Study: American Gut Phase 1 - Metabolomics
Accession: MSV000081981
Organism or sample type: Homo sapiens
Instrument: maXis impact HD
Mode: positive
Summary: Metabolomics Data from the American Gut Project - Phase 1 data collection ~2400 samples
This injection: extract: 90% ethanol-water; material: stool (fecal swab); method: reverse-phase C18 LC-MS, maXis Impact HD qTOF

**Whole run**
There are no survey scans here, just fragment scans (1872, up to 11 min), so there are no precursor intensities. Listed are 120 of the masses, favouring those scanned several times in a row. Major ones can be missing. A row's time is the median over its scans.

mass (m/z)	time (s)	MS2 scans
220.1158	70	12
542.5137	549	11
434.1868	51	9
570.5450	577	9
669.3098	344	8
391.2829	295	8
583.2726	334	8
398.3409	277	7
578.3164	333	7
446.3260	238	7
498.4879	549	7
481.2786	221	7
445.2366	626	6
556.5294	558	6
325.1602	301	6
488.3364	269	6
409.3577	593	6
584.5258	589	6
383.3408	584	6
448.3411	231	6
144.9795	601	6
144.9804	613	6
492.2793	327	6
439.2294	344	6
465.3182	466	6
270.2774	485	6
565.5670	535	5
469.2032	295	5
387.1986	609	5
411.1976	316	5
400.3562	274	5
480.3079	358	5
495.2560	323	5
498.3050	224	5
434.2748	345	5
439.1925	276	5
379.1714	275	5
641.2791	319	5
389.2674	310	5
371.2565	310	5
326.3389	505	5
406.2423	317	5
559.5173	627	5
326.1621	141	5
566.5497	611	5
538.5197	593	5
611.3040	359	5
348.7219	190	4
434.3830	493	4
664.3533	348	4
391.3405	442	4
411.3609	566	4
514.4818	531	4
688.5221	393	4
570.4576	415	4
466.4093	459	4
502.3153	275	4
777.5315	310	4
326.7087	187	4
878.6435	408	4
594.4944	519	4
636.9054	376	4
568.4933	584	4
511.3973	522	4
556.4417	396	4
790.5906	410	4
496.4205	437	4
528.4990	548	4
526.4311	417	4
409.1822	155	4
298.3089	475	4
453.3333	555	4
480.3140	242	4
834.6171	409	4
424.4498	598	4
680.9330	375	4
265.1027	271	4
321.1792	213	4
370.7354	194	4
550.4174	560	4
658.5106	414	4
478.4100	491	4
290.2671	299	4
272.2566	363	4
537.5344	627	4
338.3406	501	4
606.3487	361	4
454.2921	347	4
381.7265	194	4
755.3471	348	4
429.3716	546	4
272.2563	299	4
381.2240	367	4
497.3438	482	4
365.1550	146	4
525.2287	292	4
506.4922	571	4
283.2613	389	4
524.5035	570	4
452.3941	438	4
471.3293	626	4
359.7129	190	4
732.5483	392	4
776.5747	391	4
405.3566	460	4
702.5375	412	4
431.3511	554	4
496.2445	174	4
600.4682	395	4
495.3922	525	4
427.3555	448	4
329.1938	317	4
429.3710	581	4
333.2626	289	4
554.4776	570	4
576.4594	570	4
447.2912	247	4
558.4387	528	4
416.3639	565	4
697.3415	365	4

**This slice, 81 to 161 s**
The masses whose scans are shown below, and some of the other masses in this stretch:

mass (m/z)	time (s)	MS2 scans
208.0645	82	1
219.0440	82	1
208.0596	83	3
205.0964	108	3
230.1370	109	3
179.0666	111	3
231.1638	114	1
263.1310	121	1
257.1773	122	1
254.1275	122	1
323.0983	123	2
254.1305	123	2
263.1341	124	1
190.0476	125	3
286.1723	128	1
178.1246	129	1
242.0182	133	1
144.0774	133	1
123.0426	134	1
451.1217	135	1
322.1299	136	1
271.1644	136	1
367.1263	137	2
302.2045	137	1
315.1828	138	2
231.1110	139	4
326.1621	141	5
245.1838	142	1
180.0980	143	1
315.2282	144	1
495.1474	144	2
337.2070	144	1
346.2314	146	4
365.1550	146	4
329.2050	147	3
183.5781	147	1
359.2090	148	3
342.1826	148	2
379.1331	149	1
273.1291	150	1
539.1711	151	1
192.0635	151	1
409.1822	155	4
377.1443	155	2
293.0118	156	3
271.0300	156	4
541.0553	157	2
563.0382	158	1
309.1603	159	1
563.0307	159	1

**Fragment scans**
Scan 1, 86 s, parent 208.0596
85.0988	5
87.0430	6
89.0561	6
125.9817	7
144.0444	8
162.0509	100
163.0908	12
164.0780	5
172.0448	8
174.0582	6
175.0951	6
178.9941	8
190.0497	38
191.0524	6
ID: Ion formula C10H10NO4+; adduct and structure open. A better scan would help confirm this.

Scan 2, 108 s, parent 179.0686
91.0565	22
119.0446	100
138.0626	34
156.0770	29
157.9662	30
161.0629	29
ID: Best ion formula, uncertain: C8H12NaO3+. A better scan would help confirm this.

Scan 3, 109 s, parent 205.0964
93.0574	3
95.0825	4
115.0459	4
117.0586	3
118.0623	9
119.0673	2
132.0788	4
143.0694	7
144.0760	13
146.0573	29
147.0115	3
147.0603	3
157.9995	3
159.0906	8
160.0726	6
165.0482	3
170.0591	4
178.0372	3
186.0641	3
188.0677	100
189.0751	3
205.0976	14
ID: Ion formula C11H13N2O2+; adduct and structure open. A better scan would help confirm this.

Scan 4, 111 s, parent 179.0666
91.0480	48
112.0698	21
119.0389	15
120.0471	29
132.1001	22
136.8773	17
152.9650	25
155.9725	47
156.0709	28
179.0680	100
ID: Best ion formula, uncertain: C8H12NaO3+. A better scan would help confirm this.

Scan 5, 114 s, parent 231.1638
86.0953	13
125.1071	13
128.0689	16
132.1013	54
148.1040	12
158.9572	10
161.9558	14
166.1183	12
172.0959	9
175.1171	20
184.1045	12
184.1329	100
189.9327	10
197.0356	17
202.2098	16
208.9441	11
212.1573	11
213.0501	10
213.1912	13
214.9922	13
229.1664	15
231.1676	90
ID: Fragments with one fitting formula: 125.1071 C7H13N2+, 86.0953 C5H12N+.

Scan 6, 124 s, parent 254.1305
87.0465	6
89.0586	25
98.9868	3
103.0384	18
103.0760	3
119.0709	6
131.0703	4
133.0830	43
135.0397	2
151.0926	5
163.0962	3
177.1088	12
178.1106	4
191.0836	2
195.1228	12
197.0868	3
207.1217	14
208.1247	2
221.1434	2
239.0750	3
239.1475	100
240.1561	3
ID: No annotation.

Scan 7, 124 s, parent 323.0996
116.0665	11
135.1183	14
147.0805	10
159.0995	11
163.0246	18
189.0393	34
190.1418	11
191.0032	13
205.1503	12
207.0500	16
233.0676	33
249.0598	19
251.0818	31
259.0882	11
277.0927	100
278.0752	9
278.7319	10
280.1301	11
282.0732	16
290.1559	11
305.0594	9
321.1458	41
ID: Best ion formula, uncertain: C11H20N2O7P+.

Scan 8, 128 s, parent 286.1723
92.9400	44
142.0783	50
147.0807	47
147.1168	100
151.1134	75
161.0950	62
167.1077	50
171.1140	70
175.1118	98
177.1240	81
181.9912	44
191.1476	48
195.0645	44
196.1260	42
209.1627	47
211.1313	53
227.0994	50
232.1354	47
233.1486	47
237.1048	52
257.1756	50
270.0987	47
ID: Losses from the precursor: C3H9N to 227.0994.

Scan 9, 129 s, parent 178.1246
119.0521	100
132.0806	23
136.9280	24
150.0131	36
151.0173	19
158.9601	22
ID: Losses from the precursor: C3H9N to 119.0521.

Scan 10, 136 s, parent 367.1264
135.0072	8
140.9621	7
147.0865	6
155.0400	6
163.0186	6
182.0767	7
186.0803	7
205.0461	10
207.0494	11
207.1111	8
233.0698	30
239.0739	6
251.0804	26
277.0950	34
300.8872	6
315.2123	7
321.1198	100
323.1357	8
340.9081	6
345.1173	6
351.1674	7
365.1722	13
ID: Best ion formula, uncertain: C20H19N2O5+. A better scan would help confirm this.

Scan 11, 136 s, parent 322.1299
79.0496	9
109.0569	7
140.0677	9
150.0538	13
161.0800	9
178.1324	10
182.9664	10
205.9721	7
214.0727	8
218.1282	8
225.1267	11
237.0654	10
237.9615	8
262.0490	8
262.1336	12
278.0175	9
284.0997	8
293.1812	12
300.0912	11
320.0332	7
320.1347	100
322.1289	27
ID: Ion formula C17H16N5O2+; adduct and structure open. A better scan would help confirm this.

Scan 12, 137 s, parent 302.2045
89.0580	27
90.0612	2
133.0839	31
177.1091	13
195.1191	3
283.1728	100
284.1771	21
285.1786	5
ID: Probably not a sample metabolite as such: magnesium adduct ion, MgC16H31O2Na+. Confidence 0.53.

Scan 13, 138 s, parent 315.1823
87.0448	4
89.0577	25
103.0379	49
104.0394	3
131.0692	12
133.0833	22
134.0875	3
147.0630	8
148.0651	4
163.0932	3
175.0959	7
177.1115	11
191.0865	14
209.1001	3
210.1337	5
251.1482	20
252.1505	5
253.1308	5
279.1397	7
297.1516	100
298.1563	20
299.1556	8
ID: Probably not a sample metabolite as such: magnesium adduct ion, MgC15H31O3S+. Confidence 0.50.

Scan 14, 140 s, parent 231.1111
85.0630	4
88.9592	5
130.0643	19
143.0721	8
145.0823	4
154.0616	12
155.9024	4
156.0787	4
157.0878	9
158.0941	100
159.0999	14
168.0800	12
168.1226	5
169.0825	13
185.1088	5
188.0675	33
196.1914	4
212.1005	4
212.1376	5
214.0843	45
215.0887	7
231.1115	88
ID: Ion formula C13H15N2O2+; adduct and structure open. A better scan would help confirm this. Much of the strong signal is not assigned to this ion.

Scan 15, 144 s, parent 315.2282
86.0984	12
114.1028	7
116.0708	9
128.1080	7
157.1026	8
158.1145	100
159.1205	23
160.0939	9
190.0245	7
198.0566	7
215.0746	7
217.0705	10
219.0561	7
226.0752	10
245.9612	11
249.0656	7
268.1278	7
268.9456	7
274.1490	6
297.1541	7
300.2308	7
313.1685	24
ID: Best ion formula, uncertain: C16H31N2O4+. A better scan would help confirm this. Much of the strong signal is not assigned to this ion.

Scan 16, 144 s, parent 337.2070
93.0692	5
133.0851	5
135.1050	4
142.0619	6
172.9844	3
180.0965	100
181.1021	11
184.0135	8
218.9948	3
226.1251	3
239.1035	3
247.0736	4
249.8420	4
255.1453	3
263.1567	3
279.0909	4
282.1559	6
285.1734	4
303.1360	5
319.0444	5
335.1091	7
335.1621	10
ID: Best ion formula, uncertain: C16H30N2NaO4+. Much of the strong signal is not assigned to this ion.

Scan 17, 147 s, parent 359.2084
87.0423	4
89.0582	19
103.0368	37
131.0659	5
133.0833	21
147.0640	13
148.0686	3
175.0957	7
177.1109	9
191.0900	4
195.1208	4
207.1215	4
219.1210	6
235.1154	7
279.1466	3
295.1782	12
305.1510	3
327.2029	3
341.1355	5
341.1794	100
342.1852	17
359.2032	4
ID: Probably not a sample metabolite as such: magnesium adduct ion, MgC17H35O4S+. Confidence 0.81.

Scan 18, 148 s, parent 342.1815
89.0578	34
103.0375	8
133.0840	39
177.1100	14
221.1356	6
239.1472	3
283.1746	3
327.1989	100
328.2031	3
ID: Probably not a sample metabolite as such: magnesium adduct ion, MgC18H28N3S+. Confidence 0.64.

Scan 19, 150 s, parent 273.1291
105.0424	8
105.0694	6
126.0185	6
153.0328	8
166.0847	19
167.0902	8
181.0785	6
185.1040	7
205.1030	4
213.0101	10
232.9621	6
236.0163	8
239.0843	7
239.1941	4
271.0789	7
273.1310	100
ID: Fragments with one fitting formula: 105.0694 C8H9+.

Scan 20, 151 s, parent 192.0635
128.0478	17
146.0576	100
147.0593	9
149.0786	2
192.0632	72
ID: Losses from the precursor: CH2O2 to 146.0576, CH2O2 + H2O to 128.0478.

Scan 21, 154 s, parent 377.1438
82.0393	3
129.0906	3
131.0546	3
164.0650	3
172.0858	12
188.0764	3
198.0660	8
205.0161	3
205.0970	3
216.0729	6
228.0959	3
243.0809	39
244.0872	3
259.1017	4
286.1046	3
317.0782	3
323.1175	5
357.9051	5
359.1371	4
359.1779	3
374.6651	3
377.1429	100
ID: Best ion formula, uncertain: C17H21N4O6+.

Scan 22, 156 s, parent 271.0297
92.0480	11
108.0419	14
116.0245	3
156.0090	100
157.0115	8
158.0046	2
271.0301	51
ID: C9H10N4O2S2, seen as [M+H]+. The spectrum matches sulfamethizole, Cc1nnc(NS(=O)(=O)c2ccc(N)cc2)s1 (MSI level 2). Class: Benzenoids / Benzene and substituted derivatives.
Peaks:
  108.0419 C4H4N4+•
  156.0090 C4H4N4OS+•
  271.0301 precursor

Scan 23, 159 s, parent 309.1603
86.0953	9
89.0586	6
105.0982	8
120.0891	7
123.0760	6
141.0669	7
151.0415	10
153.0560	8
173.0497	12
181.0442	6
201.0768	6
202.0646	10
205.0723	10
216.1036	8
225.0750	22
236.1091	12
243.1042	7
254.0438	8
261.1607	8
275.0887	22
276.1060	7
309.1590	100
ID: Fragments with one fitting formula: 89.0586 C4H9O2+, 86.0953 C5H12N+. Commonly read as 89.0586 (polyethylene glycol unit), 86.0953 (leucine or isoleucine immonium), though other structures fit.

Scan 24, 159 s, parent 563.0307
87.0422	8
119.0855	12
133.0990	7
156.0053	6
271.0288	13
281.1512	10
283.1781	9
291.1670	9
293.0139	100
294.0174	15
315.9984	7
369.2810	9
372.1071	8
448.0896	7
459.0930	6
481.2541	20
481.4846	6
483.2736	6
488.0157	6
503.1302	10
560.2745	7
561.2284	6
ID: Comes out with scan 22, and the two masses fit one molecule, C9H10N4O2S2, as [M+H]+ there and [2M+Na]+ here. Without that clue: Fragments with one fitting formula: 119.0855 C9H11+.

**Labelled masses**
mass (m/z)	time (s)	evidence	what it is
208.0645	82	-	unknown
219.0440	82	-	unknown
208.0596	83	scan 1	probably C10H10NO4+
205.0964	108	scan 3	probably C11H13N2O2+
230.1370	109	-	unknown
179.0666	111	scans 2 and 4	tentatively C8H12NaO3+
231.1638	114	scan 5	unknown
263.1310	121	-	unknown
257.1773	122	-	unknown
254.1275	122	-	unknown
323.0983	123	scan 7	tentatively C11H20N2O7P+
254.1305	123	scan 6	unknown
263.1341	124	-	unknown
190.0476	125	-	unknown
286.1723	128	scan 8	unknown
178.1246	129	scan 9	unknown
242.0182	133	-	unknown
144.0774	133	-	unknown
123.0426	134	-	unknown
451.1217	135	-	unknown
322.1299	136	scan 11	probably C17H16N5O2+
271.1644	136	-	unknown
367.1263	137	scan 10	tentatively C20H19N2O5+
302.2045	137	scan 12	probably a magnesium adduct ion
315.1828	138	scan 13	probably a magnesium adduct ion
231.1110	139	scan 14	probably C13H15N2O2+ (the spectrum may be mixed)
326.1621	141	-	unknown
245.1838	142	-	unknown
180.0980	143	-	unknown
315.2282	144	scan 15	tentatively C16H31N2O4+ (the spectrum may be mixed)
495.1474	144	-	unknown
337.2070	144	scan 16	tentatively C16H30N2NaO4+ (the spectrum may be mixed)
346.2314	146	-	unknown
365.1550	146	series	likely an ethoxylated polymer, in a series with steps of C2H4O
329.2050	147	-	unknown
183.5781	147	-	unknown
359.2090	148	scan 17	probably a magnesium adduct ion
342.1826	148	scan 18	probably a magnesium adduct ion
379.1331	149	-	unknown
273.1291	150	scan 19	unknown
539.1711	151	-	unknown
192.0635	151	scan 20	unknown
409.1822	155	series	likely an ethoxylated polymer, in a series with steps of C2H4O
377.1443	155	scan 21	tentatively C17H21N4O6+
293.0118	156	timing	probably [M+Na]+ of the molecule that gives 271.0300 (putatively sulfamethizole), often an added standard
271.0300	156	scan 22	putatively sulfamethizole, C9H10N4O2S2 [M+H]+, often an added standard
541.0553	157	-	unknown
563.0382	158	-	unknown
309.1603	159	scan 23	unknown
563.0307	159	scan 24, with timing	probably [2M+Na]+ of the molecule that gives 271.0300 (putatively sulfamethizole), often an added standard

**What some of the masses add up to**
- At 156 s, 3 masses probably come from one molecule, putatively sulfamethizole (C9H10N4O2S2), often an added standard: 271.0300 [M+H]+, 293.0118 [M+Na]+ and 563.0307 [2M+Na]+.